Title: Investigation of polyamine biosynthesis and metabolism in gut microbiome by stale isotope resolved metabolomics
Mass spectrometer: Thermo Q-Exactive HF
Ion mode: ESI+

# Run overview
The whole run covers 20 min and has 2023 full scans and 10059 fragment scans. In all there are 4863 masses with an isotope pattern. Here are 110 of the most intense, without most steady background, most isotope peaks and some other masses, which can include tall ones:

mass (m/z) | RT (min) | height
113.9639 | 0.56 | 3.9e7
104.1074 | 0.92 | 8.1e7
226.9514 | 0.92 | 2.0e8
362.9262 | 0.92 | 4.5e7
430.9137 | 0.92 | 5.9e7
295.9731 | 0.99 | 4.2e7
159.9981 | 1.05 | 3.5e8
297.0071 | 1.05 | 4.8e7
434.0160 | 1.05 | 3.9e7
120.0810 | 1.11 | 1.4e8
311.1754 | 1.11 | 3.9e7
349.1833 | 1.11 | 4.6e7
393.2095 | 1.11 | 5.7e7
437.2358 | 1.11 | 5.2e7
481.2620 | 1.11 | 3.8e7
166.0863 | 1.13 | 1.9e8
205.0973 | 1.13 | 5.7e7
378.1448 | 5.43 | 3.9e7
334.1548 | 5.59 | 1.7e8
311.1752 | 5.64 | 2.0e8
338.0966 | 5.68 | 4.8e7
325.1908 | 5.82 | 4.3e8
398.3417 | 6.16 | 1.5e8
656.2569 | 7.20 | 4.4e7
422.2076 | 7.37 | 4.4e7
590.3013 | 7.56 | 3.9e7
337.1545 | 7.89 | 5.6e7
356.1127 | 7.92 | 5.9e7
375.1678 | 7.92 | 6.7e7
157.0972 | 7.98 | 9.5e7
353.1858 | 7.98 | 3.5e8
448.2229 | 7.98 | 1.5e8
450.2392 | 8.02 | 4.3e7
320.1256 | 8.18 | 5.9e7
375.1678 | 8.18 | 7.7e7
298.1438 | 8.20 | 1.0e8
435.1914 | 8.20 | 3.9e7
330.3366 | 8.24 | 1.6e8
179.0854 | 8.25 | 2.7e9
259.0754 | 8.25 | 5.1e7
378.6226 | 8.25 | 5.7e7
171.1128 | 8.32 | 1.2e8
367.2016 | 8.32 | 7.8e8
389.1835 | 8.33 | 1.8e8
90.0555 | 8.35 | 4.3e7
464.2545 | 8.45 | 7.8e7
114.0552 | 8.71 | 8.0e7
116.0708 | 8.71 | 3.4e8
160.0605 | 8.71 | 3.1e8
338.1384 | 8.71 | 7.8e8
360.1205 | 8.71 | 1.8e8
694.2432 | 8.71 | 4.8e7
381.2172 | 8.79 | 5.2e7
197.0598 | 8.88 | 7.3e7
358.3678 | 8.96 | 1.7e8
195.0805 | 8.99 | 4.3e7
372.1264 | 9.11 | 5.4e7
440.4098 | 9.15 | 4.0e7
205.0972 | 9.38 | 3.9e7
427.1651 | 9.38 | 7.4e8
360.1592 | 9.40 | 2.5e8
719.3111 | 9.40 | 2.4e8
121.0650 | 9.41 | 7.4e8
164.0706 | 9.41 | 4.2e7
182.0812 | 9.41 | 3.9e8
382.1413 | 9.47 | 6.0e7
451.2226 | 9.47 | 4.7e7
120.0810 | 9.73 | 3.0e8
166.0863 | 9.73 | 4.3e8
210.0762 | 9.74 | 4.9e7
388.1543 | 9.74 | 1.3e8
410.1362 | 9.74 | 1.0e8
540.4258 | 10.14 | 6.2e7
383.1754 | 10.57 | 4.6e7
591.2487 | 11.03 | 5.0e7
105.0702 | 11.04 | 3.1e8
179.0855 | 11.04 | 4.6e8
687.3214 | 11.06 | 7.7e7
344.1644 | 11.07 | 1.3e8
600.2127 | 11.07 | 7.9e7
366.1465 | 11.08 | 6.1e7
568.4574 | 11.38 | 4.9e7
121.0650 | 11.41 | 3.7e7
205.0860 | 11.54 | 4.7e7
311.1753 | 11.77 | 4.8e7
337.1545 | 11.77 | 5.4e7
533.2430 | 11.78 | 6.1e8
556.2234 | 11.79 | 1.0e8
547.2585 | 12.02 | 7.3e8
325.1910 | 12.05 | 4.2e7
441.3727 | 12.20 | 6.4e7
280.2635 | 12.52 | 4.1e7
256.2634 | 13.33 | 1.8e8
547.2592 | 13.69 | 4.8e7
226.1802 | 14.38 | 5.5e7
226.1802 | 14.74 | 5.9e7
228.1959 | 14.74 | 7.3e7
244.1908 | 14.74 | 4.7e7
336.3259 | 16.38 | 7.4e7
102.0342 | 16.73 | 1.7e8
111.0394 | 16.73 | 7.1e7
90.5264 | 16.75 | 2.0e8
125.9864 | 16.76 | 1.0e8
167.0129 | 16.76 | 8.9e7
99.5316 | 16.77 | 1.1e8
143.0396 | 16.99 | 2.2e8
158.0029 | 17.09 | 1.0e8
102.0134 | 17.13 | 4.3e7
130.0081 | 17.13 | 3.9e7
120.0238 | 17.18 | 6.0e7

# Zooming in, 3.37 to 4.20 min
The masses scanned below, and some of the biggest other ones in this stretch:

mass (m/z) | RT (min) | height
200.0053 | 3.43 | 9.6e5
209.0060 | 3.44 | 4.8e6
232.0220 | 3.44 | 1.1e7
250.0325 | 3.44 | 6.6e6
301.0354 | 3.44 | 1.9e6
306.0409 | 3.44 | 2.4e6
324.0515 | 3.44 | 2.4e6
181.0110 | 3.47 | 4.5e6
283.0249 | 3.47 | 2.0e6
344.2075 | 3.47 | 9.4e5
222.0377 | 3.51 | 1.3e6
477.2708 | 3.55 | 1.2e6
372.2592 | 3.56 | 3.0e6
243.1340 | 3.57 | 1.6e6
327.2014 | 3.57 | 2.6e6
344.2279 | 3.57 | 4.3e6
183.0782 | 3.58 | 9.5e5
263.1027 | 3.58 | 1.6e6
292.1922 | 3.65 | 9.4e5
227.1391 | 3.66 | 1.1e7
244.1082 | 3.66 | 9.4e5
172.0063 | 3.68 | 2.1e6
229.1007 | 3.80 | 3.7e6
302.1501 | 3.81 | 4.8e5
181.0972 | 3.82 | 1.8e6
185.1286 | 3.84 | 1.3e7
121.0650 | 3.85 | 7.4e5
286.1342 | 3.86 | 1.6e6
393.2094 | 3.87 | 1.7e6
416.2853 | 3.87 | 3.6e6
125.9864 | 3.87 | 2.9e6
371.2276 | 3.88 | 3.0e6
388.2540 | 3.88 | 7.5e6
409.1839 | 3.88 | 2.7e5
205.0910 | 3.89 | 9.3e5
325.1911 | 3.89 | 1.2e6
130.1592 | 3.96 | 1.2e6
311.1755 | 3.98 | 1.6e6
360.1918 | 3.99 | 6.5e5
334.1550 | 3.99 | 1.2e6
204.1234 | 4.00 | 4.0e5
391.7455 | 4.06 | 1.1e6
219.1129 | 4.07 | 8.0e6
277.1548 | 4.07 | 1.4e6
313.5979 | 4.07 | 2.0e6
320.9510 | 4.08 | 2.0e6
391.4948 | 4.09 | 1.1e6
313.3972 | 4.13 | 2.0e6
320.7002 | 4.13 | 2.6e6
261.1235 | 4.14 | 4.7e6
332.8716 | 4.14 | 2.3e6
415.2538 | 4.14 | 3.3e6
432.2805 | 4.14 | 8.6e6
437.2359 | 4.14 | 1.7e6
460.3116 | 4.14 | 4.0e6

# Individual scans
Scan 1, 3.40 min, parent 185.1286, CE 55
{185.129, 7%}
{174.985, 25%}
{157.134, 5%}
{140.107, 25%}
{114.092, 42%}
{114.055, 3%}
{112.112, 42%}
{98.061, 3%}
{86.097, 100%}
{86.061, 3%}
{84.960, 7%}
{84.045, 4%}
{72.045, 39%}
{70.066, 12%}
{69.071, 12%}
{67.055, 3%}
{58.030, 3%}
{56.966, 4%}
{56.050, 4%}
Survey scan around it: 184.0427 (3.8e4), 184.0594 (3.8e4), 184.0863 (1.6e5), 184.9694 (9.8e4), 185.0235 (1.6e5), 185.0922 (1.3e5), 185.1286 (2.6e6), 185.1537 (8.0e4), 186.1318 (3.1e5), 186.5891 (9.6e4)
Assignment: The ion is C9H17N2O2+. Likely class: Carboxylic acids and derivatives.
Ranked candidates for C9H16N2O2 [M+H]+: 3-methyl-6-(2-methylpropyl)piperazine-2,5-dione, CC(C)CC1NC(=O)C(C)NC1=O, p=0.18; other, p=0.82
Fragment ions: 56.050 = C3H6N+; 69.071 = C5H9+; 70.066 = C4H8N+; 72.045 = C3H6NO+; 84.045 = C4H6NO+; 86.097 = C5H12N+ (loss of C4H5NO2); 112.112 = C7H14N+ (loss of C2H3NO2); 114.092 = C6H12NO+ (loss of C3H5NO); 140.107 = C8H14NO+ (loss of CH3NO); 157.134 = C8H17N2O+ (loss of CO); 185.129 = precursor

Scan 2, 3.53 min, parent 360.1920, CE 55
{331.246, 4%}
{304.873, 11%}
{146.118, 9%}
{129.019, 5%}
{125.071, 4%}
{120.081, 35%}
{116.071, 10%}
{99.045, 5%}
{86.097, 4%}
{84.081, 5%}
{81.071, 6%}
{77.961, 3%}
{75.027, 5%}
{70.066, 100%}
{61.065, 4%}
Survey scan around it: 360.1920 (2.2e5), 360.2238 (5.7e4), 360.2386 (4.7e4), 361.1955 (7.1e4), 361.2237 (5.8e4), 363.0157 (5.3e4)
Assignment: Ion C19H26N3O4+, likely [M+H]+ of C19H25N3O4; structure open. Likely class: Polypeptides.
Ranked candidates for C19H25N3O4 [M+H]+: Phe-Pro-Pro, NC(Cc1ccccc1)C(=O)N1CCCC1C(=O)N1CCCC1C(=O)O, p=0.31; other, p=0.69
Fragment ions: 61.065 = C3H9O+; 70.066 = C4H8N+; 81.071 = C6H9+; 84.081 = C5H10N+; 99.045 = C5H7O2+; 116.071 = C5H10NO2+; 120.081 = C8H10N+; 125.071 = C6H9N2O+; 129.019 = C5H5O4+; 146.118 = C7H16NO2+

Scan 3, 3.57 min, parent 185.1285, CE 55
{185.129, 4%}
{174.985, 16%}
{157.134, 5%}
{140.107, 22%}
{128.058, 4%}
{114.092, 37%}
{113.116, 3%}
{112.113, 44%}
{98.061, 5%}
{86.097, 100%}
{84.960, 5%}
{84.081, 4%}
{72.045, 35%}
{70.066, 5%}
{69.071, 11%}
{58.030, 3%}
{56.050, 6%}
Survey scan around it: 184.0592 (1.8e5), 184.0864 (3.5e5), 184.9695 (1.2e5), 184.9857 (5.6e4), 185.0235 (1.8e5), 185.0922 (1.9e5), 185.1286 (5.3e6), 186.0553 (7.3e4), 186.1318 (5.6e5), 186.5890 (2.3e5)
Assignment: The ion is C9H17N2O2+. Likely class: Carboxylic acids and derivatives.
Ranked candidates for C9H16N2O2 [M+H]+: 3-methyl-6-(2-methylpropyl)piperazine-2,5-dione, CC(C)CC1NC(=O)C(C)NC1=O, p=0.18; other, p=0.82
Fragment ions: 56.050 = C3H6N+; 69.071 = C5H9+; 70.066 = C4H8N+; 72.045 = C3H6NO+; 86.097 = C5H12N+ (loss of C4H5NO2); 98.061 = C5H8NO+ (loss of C4H9NO); 112.113 = C7H14N+ (loss of C2H3NO2); 114.092 = C6H12NO+ (loss of C3H5NO); 140.107 = C8H14NO+ (loss of CH3NO); 157.134 = C8H17N2O+ (loss of CO); 185.129 = precursor

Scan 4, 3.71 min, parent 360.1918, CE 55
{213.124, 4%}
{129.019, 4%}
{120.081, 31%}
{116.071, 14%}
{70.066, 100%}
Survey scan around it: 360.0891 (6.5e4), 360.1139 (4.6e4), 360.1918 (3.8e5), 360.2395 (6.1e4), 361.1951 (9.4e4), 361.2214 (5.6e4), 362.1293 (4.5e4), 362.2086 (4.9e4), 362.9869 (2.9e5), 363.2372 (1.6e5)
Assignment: Ion C19H26N3O4+, likely [M+H]+ of C19H25N3O4; structure open. Likely class: Polypeptides.
Ranked candidates for C19H25N3O4 [M+H]+: Phe-Pro-Pro, NC(Cc1ccccc1)C(=O)N1CCCC1C(=O)N1CCCC1C(=O)O, p=0.32; other, p=0.68
Fragment ions: 70.066 = C4H8N+; 116.071 = C5H10NO2+; 120.081 = C8H10N+; 129.019 = C5H5O4+

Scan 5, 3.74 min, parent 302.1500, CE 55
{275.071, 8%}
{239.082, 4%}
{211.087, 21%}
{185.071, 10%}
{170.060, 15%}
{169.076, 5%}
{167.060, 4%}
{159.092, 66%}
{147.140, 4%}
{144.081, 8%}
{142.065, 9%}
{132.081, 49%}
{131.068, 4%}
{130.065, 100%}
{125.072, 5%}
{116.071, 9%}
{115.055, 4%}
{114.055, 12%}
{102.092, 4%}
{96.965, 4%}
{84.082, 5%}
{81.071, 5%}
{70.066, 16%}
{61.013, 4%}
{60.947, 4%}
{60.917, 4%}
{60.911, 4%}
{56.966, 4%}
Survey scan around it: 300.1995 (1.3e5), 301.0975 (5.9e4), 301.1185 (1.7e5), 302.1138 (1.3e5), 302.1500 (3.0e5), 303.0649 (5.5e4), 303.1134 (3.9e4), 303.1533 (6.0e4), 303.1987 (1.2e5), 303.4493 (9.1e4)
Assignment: [M+H]+ of C16H19N3O3; a weak lead is trp-pro, NC(Cc1c[nH]c2ccccc12)C(=O)N1CCCC1C(=O)O or something close to it.
Fragment ions: 70.066 = C4H8N+; 81.071 = C6H9+; 84.082 = C5H10N+; 102.092 = C5H12NO+; 114.055 = C5H8NO2+; 116.071 = C5H10NO2+; 125.072 = C6H9N2O+; 130.065 = C9H8N+; 132.081 = C9H10N+; 142.065 = C10H8N+; 144.081 = C10H10N+; 159.092 = C10H11N2+; 167.060 = C11H7N2+; 169.076 = C11H9N2+; 170.060 = C11H8NO+; 185.071 = C11H9N2O+; 211.087 = C13H11N2O+ (loss of C3H9NO2); 239.082 = C14H11N2O2+

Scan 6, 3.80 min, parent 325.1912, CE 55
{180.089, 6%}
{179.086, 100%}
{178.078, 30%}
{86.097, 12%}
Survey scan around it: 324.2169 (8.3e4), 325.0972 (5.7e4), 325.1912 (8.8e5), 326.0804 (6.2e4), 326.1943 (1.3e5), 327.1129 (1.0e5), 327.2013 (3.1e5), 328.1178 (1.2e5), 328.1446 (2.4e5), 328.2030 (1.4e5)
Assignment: The ion is C20H25N2O2+.
Fragment ions: 86.097 = C5H12N+; 178.078 = C14H10+•; 179.086 = C14H11+

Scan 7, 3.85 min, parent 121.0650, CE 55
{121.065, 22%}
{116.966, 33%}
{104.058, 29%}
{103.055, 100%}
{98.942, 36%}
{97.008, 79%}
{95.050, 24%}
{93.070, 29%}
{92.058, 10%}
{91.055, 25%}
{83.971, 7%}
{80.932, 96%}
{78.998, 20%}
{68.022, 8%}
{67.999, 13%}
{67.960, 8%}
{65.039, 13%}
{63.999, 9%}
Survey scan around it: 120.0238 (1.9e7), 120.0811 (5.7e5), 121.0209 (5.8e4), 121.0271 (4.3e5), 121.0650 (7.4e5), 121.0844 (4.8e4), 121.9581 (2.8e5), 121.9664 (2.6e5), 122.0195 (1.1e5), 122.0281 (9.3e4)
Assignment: The ion is C8H9O+.

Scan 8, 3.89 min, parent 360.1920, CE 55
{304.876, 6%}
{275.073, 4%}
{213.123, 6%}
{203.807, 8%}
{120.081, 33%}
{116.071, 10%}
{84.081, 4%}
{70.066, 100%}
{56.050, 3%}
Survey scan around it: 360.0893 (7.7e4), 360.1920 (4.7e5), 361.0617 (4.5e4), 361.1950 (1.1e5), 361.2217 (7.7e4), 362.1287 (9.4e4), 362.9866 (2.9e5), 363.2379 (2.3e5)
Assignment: Ion C19H26N3O4+, likely [M+H]+ of C19H25N3O4; structure open. Likely class: Polypeptides.
Ranked candidates for C19H25N3O4 [M+H]+: Phe-Pro-Pro, NC(Cc1ccccc1)C(=O)N1CCCC1C(=O)N1CCCC1C(=O)O, p=0.31; other, p=0.69
Fragment ions: 70.066 = C4H8N+; 116.071 = C5H10NO2+; 120.081 = C8H10N+; 213.123 = C10H17N2O3+

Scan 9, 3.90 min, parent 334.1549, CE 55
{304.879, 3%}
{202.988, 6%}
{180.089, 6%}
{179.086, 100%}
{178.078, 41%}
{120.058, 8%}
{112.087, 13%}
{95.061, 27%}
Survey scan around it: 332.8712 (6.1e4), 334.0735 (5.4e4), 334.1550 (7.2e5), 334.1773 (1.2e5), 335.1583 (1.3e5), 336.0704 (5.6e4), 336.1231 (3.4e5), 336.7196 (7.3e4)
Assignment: Ion C20H20N3O2+, likely [M+H]+ of C20H19N3O2; structure open. Likely class: Fluorenes.
Fragment ions: 95.061 = C5H7N2+; 112.087 = C5H10N3+; 178.078 = C14H10+•; 179.086 = C14H11+

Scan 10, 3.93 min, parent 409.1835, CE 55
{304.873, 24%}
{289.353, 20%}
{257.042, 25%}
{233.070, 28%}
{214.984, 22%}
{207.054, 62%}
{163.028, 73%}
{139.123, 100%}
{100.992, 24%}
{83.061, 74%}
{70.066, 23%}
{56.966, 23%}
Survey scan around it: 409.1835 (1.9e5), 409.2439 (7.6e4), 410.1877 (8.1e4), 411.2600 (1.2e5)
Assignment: Small ions: 139.123 C8H15N2+, 83.061 C4H7N2+. No confident formula. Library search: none.

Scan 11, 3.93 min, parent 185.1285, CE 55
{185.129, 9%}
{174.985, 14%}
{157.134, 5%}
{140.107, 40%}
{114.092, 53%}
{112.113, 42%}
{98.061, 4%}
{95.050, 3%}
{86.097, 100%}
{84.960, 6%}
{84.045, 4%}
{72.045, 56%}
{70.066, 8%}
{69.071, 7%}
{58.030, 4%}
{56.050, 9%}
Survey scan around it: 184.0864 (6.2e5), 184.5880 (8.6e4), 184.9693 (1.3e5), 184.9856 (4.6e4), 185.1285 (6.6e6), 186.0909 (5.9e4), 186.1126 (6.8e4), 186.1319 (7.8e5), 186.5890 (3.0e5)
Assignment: The ion is C9H17N2O2+. Likely class: Carboxylic acids and derivatives.
Ranked candidates for C9H16N2O2 [M+H]+: 3-methyl-6-(2-methylpropyl)piperazine-2,5-dione, CC(C)CC1NC(=O)C(C)NC1=O, p=0.18; other, p=0.82
Fragment ions: 56.050 = C3H6N+; 58.030 = C2H4NO+; 69.071 = C5H9+; 70.066 = C4H8N+; 72.045 = C3H6NO+; 84.045 = C4H6NO+; 86.097 = C5H12N+ (loss of C4H5NO2); 112.113 = C7H14N+ (loss of C2H3NO2); 114.092 = C6H12NO+ (loss of C3H5NO); 140.107 = C8H14NO+ (loss of CH3NO); 157.134 = C8H17N2O+ (loss of CO); 185.129 = precursor

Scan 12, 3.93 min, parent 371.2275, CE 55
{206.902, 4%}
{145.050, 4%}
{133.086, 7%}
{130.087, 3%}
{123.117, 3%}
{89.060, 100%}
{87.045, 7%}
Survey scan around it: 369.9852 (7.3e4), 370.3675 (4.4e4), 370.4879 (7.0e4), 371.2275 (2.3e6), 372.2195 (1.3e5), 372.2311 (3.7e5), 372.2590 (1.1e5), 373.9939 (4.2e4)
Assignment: [M+H]+ of C16H34O9, probably Octaethylene glycol, OCCOCCOCCOCCOCCOCCOCCOCCO. Likely class: Organooxygen compounds.
Ranked candidates for C16H34O9 [M+H]+: Octaethylene glycol, OCCOCCOCCOCCOCCOCCOCCOCCO, p=0.76; other, p=0.24
Fragment ions: 87.045 = C4H7O2+; 89.060 = C4H9O2+ from *CCOCCO; 133.086 = C6H13O3+ from *CCOCCOCCO

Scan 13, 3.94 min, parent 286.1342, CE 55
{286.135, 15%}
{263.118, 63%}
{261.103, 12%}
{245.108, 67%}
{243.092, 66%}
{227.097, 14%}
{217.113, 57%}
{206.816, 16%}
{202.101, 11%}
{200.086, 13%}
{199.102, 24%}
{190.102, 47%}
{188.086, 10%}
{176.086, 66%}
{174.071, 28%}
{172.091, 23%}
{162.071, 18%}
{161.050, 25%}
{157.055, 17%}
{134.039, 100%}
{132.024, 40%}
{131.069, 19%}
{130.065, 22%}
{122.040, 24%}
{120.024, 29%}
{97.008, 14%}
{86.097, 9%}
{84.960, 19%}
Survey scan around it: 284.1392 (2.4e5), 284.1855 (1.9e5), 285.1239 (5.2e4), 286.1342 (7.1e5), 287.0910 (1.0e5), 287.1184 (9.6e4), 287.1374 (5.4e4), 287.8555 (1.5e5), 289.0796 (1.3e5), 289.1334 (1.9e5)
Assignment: Small ions: 130.065 C9H8N+, 86.097 C5H12N+. No confident formula. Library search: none.

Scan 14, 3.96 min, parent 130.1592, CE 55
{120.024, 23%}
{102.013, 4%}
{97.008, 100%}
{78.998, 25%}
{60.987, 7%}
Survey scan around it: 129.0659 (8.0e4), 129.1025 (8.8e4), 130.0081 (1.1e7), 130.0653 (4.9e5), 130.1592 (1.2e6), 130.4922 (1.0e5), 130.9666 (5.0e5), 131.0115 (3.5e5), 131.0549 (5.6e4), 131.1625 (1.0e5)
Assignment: Ion formula probably C8H20N+. Some main peaks are unassigned, so the spectrum may be mixed. The spectrum may be mixed.

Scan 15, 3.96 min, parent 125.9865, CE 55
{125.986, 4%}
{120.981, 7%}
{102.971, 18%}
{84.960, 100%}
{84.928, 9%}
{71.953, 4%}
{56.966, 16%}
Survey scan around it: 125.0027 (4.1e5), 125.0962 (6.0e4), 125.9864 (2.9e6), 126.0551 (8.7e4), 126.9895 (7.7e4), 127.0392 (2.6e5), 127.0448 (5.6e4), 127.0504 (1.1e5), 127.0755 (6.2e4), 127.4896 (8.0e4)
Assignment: Likely calcium adduct ion: CaC3H4NO2+.

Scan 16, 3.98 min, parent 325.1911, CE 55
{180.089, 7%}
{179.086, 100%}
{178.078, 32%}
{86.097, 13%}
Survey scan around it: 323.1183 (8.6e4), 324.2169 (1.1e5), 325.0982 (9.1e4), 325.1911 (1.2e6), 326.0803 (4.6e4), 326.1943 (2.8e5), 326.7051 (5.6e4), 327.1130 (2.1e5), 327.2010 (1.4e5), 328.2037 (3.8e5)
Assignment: The ion is C20H25N2O2+. Likely class: Fluorenes.
Fragment ions: 86.097 = C5H12N+; 178.078 = C14H10+•; 179.086 = C14H11+

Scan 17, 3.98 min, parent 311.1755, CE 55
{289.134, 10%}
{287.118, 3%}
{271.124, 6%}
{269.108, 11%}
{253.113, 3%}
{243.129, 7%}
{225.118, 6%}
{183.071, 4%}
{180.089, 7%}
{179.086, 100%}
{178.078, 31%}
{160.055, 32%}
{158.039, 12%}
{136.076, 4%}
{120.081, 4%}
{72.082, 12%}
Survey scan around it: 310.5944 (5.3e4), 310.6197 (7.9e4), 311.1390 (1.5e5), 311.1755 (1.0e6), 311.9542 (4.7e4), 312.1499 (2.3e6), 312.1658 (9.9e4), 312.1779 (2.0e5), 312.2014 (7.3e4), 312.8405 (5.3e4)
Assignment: [M+H]+ of C19H22N2O2; best candidate, uncertain: NCCCCNC(=O)OCC1c2ccccc2-c2ccccc21. Likely class: Fluorenes.
Ranked candidates for C19H22N2O2 [M+H]+: NCCCCNC(=O)OCC1c2ccccc2-c2ccccc21, p=0.65; other, p=0.35
Fragment ions: 72.082 = C4H10N+; 120.081 = C8H10N+; 136.076 = C8H10NO+; 178.078 = C14H10+•; 179.086 = C14H11+

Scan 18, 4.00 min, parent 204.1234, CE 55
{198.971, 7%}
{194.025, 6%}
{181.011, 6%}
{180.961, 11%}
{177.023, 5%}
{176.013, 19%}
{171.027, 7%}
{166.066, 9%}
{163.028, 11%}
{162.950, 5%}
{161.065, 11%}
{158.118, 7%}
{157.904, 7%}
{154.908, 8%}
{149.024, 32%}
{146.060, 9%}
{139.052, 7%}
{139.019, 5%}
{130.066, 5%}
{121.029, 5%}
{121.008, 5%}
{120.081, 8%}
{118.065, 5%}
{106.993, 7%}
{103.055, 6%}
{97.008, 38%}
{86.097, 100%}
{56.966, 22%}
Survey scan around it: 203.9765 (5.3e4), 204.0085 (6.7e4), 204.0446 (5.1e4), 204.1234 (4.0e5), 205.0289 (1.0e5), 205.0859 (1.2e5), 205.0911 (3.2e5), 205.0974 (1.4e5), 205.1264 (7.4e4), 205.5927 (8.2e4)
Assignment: The ion is C9H18NO4+. Some main peaks are unassigned, so the spectrum may be mixed.

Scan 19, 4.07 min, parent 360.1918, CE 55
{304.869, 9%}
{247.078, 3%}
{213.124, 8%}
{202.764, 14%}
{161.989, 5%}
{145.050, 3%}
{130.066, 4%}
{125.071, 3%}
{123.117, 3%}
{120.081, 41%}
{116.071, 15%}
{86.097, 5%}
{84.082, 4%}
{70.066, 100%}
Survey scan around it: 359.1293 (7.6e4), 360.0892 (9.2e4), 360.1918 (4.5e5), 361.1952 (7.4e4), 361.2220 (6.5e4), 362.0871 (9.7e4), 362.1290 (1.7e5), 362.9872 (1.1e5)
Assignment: Ion C19H26N3O4+, likely [M+H]+ of C19H25N3O4; structure open. Likely class: Polypeptides.
Ranked candidates for C19H25N3O4 [M+H]+: Phe-Pro-Pro, NC(Cc1ccccc1)C(=O)N1CCCC1C(=O)N1CCCC1C(=O)O, p=0.31; other, p=0.69
Fragment ions: 70.066 = C4H8N+; 84.082 = C5H10N+; 86.097 = C5H12N+; 116.071 = C5H10NO2+; 120.081 = C8H10N+; 213.124 = C10H17N2O3+

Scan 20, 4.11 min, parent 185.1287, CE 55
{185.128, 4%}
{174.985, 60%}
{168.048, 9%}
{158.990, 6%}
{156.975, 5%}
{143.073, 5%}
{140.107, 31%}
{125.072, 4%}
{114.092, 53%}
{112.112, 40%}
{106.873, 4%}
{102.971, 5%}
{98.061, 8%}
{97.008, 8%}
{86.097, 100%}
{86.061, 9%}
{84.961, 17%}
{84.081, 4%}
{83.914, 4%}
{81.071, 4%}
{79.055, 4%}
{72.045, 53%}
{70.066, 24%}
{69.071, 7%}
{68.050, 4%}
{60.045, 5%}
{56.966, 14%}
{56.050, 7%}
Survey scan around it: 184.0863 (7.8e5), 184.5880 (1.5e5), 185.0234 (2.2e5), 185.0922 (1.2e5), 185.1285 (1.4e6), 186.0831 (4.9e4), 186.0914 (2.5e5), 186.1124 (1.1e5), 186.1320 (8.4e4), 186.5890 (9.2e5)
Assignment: The ion is C9H17N2O2+. Likely class: Carboxylic acids and derivatives.
Ranked candidates for C9H16N2O2 [M+H]+: 3-methyl-6-(2-methylpropyl)piperazine-2,5-dione, CC(C)CC1NC(=O)C(C)NC1=O, p=0.18; other, p=0.82
Fragment ions: 56.050 = C3H6N+; 60.045 = C2H6NO+; 68.050 = C4H6N+; 69.071 = C5H9+; 70.066 = C4H8N+; 72.045 = C3H6NO+; 81.071 = C6H9+; 86.061 = C4H8NO+ (loss of C5H9NO); 86.097 = C5H12N+ (loss of C4H5NO2); 98.061 = C5H8NO+ (loss of C4H9NO); 112.112 = C7H14N+ (loss of C2H3NO2); 114.092 = C6H12NO+ (loss of C3H5NO); 125.072 = C6H9N2O+ (loss of C3H8O); 140.107 = C8H14NO+ (loss of CH3NO); 185.128 = precursor

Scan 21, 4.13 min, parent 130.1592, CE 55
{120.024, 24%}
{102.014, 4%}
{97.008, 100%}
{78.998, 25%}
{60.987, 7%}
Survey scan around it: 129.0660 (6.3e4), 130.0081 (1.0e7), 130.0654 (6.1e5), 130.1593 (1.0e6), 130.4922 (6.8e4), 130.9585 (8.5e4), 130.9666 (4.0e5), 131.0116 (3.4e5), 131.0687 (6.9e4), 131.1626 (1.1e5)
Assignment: Ion formula probably C8H20N+. Some main peaks are unassigned, so the spectrum may be mixed. The spectrum may be mixed.

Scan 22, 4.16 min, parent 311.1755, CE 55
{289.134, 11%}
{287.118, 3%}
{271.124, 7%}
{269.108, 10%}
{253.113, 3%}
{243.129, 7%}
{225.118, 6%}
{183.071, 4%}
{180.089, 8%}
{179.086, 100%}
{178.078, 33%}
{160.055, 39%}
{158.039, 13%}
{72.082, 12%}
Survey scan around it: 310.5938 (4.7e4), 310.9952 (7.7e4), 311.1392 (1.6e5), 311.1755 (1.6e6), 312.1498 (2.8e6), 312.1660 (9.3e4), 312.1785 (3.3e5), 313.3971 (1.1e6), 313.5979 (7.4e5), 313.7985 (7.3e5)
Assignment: [M+H]+ of C19H22N2O2; best candidate, uncertain: NCCCCNC(=O)OCC1c2ccccc2-c2ccccc21. Likely class: Fluorenes.
Ranked candidates for C19H22N2O2 [M+H]+: NCCCCNC(=O)OCC1c2ccccc2-c2ccccc21, p=0.65; other, p=0.35
Fragment ions: 72.082 = C4H10N+; 178.078 = C14H10+•; 179.086 = C14H11+

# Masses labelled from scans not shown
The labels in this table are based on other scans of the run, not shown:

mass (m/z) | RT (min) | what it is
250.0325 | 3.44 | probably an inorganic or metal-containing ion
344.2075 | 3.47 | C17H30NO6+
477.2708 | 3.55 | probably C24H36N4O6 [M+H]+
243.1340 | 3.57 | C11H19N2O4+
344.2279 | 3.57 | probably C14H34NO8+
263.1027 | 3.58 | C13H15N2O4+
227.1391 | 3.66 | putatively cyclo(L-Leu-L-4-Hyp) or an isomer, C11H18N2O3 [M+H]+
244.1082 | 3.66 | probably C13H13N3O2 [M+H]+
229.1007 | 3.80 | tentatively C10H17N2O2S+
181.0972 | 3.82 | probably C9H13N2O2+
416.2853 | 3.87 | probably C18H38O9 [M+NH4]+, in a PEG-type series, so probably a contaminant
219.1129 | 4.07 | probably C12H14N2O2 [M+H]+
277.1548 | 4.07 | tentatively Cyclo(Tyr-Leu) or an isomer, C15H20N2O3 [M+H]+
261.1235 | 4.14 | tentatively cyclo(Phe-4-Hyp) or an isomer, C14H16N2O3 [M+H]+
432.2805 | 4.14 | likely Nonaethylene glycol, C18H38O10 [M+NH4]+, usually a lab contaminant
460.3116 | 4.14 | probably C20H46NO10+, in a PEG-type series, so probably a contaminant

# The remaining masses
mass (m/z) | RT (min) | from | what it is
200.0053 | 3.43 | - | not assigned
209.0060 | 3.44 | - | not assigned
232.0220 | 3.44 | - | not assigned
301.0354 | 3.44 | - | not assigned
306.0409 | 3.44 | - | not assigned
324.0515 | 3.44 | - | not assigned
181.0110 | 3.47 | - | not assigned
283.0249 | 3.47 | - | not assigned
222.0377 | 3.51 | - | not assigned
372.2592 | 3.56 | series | probably a PEG-type polymer or detergent, in a series with steps of C2H4O
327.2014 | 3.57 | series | probably a PEG-type polymer or detergent, in a series with steps of C2H4O
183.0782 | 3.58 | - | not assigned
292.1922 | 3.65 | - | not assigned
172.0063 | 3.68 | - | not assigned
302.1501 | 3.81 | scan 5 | tentatively trp-pro or an isomer, C16H19N3O3 [M+H]+
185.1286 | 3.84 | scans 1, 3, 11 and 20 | C9H17N2O2+
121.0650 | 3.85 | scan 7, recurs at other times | probably C8H9O+ (perhaps background, or a peak's tail)
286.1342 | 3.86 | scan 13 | not assigned
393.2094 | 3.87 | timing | probably [M+Na]+ of the molecule that gives 371.2276 (likely Octaethylene glycol), usually a lab contaminant
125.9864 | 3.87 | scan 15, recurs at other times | probably a calcium adduct ion (perhaps background, or a peak's tail)
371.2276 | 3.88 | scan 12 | likely Octaethylene glycol, C16H34O9 [M+H]+, usually a lab contaminant
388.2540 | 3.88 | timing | probably [M+NH4]+ of the molecule that gives 371.2276 (likely Octaethylene glycol), usually a lab contaminant
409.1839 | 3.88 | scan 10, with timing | probably [M+K]+ of the molecule that gives 371.2276 (likely Octaethylene glycol), usually a lab contaminant
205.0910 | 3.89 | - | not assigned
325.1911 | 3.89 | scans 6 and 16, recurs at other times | C20H25N2O2+ (perhaps background, or a peak's tail)
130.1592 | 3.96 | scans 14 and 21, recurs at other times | tentatively C8H20N+ (the spectrum may be mixed) (perhaps background, or a peak's tail)
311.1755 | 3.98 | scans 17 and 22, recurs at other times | tentatively NCCCCNC(=O)OCC1c2ccccc2-c2ccccc21, C19H22N2O2 [M+H]+ (perhaps background, or a peak's tail)
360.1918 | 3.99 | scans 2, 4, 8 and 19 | probably C19H25N3O4 [M+H]+
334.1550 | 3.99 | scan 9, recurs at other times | probably C20H19N3O2 [M+H]+ (perhaps background, or a peak's tail)
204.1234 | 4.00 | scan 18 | probably C9H18NO4+ (the spectrum may be mixed)
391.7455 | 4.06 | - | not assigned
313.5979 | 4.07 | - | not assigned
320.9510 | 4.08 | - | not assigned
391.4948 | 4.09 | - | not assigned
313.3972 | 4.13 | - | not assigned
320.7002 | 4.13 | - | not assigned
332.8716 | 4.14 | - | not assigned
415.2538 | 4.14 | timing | probably [M+H]+ of the molecule that gives 432.2805 (likely Nonaethylene glycol), usually a lab contaminant
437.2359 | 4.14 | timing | probably [M+Na]+ of the molecule that gives 432.2805 (likely Nonaethylene glycol), usually a lab contaminant

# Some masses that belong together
- At 3.88 min, 4 masses probably come from one molecule, likely Octaethylene glycol (C16H34O9), usually a lab contaminant: 371.2276 [M+H]+, 393.2094 [M+Na]+, 388.2540 [M+NH4]+ and 409.1839 [M+K]+.
- At 4.14 min, 3 masses probably come from one molecule, likely Nonaethylene glycol (C18H38O10), usually a lab contaminant: 432.2805 [M+NH4]+, 415.2538 [M+H]+ and 437.2359 [M+Na]+.